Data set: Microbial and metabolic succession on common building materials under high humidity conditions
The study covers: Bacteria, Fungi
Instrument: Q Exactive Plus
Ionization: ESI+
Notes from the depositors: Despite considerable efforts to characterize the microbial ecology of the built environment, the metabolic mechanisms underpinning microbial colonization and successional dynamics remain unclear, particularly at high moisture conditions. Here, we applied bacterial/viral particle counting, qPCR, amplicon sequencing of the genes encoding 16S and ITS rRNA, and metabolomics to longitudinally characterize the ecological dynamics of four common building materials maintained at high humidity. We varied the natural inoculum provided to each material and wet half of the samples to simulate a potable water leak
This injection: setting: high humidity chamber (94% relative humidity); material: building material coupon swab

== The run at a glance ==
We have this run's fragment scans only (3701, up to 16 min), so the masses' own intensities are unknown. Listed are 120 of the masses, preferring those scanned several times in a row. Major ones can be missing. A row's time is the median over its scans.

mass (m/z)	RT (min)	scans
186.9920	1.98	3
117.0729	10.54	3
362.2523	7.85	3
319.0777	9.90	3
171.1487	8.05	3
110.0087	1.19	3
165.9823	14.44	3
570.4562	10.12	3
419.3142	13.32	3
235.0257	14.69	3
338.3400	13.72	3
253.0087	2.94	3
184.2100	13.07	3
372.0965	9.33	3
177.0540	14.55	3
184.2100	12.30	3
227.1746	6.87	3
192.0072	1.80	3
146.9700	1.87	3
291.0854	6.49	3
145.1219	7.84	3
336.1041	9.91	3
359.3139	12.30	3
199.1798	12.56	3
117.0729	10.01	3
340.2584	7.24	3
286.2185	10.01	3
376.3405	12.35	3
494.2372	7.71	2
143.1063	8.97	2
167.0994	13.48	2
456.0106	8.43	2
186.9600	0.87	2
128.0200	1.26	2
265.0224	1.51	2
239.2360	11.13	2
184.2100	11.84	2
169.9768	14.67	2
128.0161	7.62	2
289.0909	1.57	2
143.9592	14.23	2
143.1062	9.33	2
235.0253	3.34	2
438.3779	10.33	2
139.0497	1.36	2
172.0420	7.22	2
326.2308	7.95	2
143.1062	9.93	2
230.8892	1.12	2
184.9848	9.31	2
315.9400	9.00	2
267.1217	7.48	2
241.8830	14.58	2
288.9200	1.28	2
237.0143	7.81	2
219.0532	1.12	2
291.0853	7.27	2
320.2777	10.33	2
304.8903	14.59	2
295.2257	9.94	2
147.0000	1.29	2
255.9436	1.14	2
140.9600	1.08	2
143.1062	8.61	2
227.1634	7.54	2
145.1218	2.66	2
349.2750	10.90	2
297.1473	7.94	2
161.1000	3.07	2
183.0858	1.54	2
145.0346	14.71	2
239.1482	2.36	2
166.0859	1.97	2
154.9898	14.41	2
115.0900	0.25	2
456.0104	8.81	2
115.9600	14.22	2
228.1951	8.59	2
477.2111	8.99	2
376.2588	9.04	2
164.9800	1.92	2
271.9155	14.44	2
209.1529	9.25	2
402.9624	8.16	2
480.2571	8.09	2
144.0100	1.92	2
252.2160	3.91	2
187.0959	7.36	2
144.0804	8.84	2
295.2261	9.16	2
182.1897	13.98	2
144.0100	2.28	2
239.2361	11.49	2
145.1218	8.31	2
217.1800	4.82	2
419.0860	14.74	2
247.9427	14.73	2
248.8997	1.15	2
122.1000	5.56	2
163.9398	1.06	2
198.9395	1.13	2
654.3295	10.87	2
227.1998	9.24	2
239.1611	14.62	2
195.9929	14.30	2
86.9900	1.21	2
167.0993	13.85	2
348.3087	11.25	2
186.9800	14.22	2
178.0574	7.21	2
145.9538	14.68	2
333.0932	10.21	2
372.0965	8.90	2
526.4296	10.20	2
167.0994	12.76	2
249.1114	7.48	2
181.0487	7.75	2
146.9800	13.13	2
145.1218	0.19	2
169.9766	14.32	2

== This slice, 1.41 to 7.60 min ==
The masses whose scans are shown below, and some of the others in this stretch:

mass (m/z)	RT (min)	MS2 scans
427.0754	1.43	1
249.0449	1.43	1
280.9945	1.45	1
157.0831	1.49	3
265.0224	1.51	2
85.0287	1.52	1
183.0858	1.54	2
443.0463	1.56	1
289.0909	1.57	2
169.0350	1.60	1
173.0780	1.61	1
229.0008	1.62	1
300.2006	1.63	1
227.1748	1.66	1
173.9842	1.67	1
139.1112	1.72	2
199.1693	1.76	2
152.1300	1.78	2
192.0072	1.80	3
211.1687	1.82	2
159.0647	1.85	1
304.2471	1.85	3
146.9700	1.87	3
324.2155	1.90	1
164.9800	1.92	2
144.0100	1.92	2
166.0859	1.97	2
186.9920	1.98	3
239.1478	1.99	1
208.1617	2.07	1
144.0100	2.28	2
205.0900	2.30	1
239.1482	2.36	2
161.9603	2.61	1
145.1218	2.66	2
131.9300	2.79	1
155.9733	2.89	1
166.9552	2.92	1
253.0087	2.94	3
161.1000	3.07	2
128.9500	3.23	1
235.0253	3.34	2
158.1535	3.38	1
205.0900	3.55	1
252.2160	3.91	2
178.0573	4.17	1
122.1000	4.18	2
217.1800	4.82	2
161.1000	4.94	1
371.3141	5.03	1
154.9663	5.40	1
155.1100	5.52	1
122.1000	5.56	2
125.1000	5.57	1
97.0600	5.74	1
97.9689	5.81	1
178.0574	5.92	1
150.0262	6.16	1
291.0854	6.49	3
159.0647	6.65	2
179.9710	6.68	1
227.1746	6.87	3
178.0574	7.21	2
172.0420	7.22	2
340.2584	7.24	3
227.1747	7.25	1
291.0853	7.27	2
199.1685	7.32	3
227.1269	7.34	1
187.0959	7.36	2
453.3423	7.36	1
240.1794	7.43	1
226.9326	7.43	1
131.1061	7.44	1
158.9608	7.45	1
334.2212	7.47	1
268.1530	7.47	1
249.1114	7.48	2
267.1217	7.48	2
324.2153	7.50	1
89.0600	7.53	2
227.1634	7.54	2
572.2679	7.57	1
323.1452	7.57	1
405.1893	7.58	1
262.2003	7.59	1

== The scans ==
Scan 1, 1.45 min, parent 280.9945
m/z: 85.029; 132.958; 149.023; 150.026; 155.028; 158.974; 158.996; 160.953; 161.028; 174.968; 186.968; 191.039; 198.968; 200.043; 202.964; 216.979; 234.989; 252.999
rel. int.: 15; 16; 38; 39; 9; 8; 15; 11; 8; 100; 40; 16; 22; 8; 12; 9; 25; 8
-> Likely inorganic or metal-containing ion.

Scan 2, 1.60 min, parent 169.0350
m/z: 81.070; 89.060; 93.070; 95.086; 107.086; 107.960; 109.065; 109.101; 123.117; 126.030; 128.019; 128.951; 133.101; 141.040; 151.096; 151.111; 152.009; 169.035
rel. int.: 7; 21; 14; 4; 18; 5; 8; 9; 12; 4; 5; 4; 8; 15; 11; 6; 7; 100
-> Likely formula C5H4N4O3 ([M+H]+, ion C5H5N4O3+).

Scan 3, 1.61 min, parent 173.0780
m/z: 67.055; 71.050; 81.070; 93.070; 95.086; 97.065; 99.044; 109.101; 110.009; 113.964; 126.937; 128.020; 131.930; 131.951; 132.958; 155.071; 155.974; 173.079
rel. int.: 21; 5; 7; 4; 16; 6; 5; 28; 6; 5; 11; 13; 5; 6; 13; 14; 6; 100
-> Tentative composition C6H14NaO4+. This scan alone may not settle the call.

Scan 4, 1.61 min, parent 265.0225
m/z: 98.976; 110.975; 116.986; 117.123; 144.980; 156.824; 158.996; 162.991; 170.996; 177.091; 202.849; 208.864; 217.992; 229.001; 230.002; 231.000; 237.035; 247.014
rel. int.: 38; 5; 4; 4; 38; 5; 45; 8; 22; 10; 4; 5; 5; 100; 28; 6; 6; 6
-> Probably not a sample metabolite as such: calcium adduct ion, CaC7H13O8+. This scan alone may not settle the call.

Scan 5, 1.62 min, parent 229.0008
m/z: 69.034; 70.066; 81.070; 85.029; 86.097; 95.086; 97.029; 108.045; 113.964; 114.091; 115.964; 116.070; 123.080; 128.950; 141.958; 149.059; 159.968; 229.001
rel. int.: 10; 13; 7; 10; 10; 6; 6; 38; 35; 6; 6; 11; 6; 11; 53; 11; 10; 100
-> Small ions: 85.029 C4H5O2+.

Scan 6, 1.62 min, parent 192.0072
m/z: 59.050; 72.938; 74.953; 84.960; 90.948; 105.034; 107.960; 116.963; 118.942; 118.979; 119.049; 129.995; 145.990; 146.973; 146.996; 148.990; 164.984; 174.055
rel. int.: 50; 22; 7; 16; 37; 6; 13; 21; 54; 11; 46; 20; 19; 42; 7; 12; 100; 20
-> Likely inorganic or metal-containing ion.

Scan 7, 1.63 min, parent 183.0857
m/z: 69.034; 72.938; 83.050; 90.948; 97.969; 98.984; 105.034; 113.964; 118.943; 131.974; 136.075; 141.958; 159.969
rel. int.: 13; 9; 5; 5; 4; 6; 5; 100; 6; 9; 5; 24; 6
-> The ion is C6H15O6+. Much of the strong signal is not assigned to this ion.

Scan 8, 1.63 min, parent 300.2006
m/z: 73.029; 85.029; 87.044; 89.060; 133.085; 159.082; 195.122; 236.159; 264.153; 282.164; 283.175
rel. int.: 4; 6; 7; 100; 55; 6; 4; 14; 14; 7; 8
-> [M+NH4]+ of C12H26O7, probably Hexaethylene glycol, OCCOCCOCCOCCOCCOCCO. Likely class: Organooxygen compounds.
Possible structures for C12H26O7 [M+NH4]+ (probability): Hexaethylene glycol, OCCOCCOCCOCCOCCOCCO 0.88; not listed 0.12
Assigned peaks: m/z 73.029 C3H5O2+; m/z 85.029 C4H5O2+; m/z 87.044 C4H7O2+; m/z 89.060 C4H9O2+ (*CCOCCO); m/z 133.085 C6H13O3+ (*CCOCCOCCO); m/z 195.122 C8H19O5+ (*OCCOCCOCCOCCO); m/z 283.175 C12H27O7+ loss of NH3

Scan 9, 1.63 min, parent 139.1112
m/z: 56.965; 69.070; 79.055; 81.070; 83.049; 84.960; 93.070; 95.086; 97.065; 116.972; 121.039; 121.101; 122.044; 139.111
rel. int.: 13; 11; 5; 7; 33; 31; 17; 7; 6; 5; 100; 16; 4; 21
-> Tentative composition C9H15O+. Much of the strong signal is not assigned to this ion.

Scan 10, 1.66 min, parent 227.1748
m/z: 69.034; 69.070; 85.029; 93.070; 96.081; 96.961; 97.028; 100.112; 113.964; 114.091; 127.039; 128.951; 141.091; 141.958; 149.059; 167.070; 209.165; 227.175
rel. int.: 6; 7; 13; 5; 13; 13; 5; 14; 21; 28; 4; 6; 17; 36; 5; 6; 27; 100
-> Possibly a dimer of the ion at 114.091. Losses from the precursor: H2O to 209.165. Small ions: 100.112 C6H14N+, 96.081 C6H10N+, 93.070 C7H9+, 85.029 C4H5O2+, 69.070 C5H9+, 69.034 C4H5O+.

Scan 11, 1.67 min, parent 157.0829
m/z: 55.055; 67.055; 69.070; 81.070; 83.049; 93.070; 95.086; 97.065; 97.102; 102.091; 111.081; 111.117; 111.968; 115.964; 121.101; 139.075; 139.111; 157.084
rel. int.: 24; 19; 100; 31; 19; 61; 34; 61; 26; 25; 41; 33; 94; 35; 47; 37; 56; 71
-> Tentative composition C6H14NaO3+. This scan alone may not settle the call. Much of the strong signal is not assigned to this ion.

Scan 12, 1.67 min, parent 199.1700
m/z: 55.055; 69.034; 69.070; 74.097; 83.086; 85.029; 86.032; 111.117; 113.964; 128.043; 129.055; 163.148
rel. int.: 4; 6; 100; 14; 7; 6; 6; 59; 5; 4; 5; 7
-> Likely formula C12H22O2 ([M+H]+, ion C12H23O2+).
Assigned peaks: m/z 55.055 C4H7+; m/z 69.034 C4H5O+; m/z 69.070 C5H9+; m/z 83.086 C6H11+; m/z 85.029 C4H5O2+; m/z 111.117 C8H15+ loss of C4H8O2; m/z 163.148 C12H19+ loss of 2 H2O

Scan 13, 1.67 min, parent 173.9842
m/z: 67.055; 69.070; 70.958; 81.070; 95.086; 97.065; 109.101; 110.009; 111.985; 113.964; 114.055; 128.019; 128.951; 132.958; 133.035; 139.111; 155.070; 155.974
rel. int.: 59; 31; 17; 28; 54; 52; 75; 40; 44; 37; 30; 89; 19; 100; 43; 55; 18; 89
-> Losses from the precursor: H2O to 155.974, C2H4O2 to 113.964.

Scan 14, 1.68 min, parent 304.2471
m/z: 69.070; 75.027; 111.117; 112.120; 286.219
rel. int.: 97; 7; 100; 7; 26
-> [M+NH4]+ of C16H30O4, probably 2,2,4-Trimethyl-1,3-pentadienol diisobutyrate, CC(C)C(=O)OCC(C)(C)C(OC(=O)C(C)C)C(C)C.
Possible structures for C16H30O4 [M+NH4]+ (probability): 2,2,4-Trimethyl-1,3-pentadienol diisobutyrate, CC(C)C(=O)OCC(C)(C)C(OC(=O)C(C)C)C(C)C 0.88; not listed 0.12
Assigned peaks: m/z 69.070 C5H9+; m/z 111.117 C8H15+

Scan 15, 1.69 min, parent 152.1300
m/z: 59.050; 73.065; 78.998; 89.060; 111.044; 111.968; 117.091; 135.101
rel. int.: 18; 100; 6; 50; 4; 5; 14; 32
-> Not annotated.

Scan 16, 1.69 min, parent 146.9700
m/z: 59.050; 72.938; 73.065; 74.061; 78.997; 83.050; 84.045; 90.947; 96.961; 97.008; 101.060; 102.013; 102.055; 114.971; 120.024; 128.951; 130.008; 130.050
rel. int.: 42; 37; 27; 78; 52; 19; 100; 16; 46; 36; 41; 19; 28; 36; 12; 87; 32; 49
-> Not annotated.

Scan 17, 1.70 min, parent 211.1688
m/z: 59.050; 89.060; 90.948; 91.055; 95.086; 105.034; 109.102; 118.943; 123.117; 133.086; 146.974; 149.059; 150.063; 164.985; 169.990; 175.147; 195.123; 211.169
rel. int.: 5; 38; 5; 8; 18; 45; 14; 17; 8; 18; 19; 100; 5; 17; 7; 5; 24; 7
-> Likely formula C13H22O2 ([M+H]+, ion C13H23O2+). Much of the strong signal is not assigned to this ion.

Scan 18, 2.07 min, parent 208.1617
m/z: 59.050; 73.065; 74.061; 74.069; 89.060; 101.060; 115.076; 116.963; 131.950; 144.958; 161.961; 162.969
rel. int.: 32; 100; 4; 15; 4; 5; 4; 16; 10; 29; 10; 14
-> Likely formula C10H22O4 ([M+H]+, ion C10H23O4+). The selected precursor is its M+1 isotope peak.

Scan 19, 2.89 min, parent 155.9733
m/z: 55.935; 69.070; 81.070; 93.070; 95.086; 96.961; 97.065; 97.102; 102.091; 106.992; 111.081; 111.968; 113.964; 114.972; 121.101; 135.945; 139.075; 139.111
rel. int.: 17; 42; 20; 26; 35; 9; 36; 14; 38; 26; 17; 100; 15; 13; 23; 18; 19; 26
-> Losses from the precursor: C2H2O to 113.964.

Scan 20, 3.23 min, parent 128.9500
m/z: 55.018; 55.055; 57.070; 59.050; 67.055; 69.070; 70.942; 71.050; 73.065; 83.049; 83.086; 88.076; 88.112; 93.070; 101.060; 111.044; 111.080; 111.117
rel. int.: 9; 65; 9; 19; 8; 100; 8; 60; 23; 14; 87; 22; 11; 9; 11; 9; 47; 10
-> No annotation.

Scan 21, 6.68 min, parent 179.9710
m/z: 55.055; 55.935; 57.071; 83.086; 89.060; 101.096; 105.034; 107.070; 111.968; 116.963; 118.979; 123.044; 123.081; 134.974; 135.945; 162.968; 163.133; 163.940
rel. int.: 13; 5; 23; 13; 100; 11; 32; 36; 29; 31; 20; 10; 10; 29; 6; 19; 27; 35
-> No annotation.

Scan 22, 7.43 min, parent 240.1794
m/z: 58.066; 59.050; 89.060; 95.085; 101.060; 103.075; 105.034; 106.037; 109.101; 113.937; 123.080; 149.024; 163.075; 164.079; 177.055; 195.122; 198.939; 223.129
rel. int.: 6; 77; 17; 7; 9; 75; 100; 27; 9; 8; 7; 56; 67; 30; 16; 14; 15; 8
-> The ion is C10H26NO5+.

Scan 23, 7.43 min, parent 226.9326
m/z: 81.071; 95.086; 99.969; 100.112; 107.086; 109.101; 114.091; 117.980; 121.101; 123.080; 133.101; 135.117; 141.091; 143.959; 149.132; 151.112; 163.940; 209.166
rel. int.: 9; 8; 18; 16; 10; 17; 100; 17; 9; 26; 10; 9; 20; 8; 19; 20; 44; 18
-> Unassigned.

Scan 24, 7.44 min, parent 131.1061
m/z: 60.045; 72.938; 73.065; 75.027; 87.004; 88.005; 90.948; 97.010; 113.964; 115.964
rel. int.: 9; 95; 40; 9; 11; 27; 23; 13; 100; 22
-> Likely formula C7H14O2 ([M+H]+, ion C7H15O2+). Much of the strong signal is not assigned to this ion.

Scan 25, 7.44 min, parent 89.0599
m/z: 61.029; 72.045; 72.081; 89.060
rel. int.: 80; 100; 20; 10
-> The ion is C4H9O2+. This scan alone may not settle the call. Much of the strong signal is not assigned to this ion.

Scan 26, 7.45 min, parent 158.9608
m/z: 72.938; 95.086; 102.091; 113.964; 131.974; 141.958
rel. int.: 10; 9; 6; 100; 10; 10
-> Likely inorganic or metal-containing ion.

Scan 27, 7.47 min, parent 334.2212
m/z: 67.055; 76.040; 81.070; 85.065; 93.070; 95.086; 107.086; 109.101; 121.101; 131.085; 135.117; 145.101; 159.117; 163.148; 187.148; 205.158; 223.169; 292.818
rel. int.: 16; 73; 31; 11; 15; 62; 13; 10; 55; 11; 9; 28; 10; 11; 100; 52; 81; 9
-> Likely formula C16H31NO6 ([M+H]+, ion C16H32NO6+).
Possible structures for C16H31NO6 [M+H]+ (probability): O=C(O)CNC(=O)CCCCCCCC(O)C(O)CCCCO (in silico) 0.13; not listed 0.87
Assigned peaks: m/z 67.055 C5H7+; m/z 76.040 C2H6NO2+; m/z 81.070 C6H9+; m/z 85.065 C5H9O+; m/z 93.070 C7H9+; m/z 95.086 C7H11+; m/z 107.086 C8H11+; m/z 109.101 C8H13+; m/z 121.101 C9H13+; m/z 131.085 C10H11+; m/z 135.117 C10H15+; m/z 145.101 C11H13+; m/z 159.117 C12H15+; m/z 163.148 C12H19+; m/z 187.148 C14H19+; m/z 205.158 C14H21O+; m/z 223.169 C14H23O2+

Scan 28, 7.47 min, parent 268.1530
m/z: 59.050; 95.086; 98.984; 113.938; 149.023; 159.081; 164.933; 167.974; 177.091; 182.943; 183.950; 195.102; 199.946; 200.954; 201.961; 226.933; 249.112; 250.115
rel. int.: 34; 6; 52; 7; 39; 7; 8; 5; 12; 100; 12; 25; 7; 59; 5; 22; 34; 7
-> Tentative composition C14H22NO4+. This ion alone may not settle the call. Much of the strong signal is not assigned to this ion.

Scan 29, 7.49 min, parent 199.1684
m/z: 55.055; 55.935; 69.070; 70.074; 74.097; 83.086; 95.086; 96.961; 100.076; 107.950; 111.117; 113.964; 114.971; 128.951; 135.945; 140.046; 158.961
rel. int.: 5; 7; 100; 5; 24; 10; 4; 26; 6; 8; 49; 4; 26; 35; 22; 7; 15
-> Likely formula C12H22O2 ([M+H]+, ion C12H23O2+).
Assigned peaks: m/z 55.055 C4H7+; m/z 69.070 C5H9+; m/z 83.086 C6H11+; m/z 95.086 C7H11+; m/z 111.117 C8H15+ loss of C4H8O2

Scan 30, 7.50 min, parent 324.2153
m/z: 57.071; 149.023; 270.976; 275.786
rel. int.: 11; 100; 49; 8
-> Tentative composition C18H30NO4+. Likely class: Benzene and substituted derivatives.
Assigned peaks: m/z 57.071 C4H9+; m/z 149.023 C8H5O3+

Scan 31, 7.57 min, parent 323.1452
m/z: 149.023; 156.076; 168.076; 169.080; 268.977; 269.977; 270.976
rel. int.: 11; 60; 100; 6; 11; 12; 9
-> Not annotated.

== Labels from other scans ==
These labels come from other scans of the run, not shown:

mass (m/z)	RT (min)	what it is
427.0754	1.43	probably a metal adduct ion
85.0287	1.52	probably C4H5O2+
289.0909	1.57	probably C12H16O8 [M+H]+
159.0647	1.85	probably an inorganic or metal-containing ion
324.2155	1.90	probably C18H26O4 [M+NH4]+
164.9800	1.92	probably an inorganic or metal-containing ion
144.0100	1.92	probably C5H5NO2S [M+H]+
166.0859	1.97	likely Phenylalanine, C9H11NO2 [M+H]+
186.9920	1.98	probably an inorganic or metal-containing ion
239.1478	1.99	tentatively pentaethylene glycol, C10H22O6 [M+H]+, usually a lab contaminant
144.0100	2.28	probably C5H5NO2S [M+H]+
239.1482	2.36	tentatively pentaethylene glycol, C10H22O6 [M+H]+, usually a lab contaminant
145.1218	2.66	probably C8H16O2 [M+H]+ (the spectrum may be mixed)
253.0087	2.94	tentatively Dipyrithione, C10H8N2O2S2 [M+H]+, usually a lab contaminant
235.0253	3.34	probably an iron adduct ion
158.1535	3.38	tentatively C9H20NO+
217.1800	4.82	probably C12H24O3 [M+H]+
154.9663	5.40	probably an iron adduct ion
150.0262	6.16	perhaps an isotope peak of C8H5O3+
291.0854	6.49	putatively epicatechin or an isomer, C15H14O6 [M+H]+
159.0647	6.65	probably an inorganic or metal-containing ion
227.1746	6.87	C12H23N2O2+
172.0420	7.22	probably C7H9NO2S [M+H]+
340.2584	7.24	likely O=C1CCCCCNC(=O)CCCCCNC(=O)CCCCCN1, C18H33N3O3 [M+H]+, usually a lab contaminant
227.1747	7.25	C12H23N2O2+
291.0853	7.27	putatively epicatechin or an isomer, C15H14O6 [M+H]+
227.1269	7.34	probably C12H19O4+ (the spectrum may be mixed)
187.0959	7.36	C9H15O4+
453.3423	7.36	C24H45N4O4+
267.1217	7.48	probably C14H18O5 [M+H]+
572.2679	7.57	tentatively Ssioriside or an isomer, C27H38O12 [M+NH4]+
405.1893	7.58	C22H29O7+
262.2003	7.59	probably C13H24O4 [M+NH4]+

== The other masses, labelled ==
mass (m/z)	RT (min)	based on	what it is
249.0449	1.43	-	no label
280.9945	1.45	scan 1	probably an inorganic or metal-containing ion
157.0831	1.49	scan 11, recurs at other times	tentatively C6H14NaO3+ (the spectrum may be mixed) (perhaps background, or a peak's tail)
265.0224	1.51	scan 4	probably a calcium adduct ion
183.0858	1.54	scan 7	probably C6H15O6+ (the spectrum may be mixed)
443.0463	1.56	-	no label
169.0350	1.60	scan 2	probably C5H4N4O3 [M+H]+
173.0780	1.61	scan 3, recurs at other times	tentatively C6H14NaO4+ (perhaps background, or a peak's tail)
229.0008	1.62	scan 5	no label
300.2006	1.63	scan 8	likely Hexaethylene glycol, C12H26O7 [M+NH4]+, usually a lab contaminant
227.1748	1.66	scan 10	no label
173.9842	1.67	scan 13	no label
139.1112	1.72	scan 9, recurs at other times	tentatively C9H15O+ (the spectrum may be mixed) (perhaps background, or a peak's tail)
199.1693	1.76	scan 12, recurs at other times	probably C12H22O2 [M+H]+ (perhaps background, or a peak's tail)
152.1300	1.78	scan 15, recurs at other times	no label (perhaps background, or a peak's tail)
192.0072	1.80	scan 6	probably an inorganic or metal-containing ion
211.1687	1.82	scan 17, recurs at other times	probably C13H22O2 [M+H]+ (the spectrum may be mixed) (perhaps background, or a peak's tail)
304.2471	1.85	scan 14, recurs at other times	likely 2,2,4-Trimethyl-1,3-pentadienol diisobutyrate, C16H30O4 [M+NH4]+, usually a lab contaminant (perhaps background, or a peak's tail)
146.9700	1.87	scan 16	no label
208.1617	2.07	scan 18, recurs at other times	perhaps an isotope peak of C10H23O4+ (perhaps background, or a peak's tail)
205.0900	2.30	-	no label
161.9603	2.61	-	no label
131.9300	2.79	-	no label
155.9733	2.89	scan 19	no label
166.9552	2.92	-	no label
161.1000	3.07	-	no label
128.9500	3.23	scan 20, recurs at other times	no label (perhaps background, or a peak's tail)
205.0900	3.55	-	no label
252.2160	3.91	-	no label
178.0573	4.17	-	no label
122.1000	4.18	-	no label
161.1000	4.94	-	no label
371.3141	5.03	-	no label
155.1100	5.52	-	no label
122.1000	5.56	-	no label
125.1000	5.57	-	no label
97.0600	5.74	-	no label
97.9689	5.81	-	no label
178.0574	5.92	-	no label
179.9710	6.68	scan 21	no label
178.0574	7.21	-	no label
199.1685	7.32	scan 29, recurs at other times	probably C12H22O2 [M+H]+ (perhaps background, or a peak's tail)
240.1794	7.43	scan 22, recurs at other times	probably C10H26NO5+ (perhaps background, or a peak's tail)
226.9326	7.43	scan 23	no label
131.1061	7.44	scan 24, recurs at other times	probably C7H14O2 [M+H]+ (the spectrum may be mixed) (perhaps background, or a peak's tail)
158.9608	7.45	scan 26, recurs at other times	probably an inorganic or metal-containing ion (perhaps background, or a peak's tail)
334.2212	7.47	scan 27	probably C16H31NO6 [M+H]+
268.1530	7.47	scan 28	tentatively C14H22NO4+ (the spectrum may be mixed)
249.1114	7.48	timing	probably [M+H-H2O]+ of the molecule that gives 267.1217 (C14H18O5)
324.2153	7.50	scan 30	tentatively C18H30NO4+
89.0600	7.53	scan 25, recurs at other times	probably C4H9O2+ (the spectrum may be mixed) (perhaps background, or a peak's tail)
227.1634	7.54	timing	probably [M+H-H2O]+ of the molecule that gives 262.2003 (C13H24O4)
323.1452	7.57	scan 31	no label

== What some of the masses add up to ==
- At 7.48 min, 2 masses probably come from one molecule, C14H18O5: 267.1217 [M+H]+ and 249.1114 [M+H-H2O]+.
- At 7.59 min, 2 masses probably come from one molecule, C13H24O4: 262.2003 [M+NH4]+ and 227.1634 [M+H-H2O]+.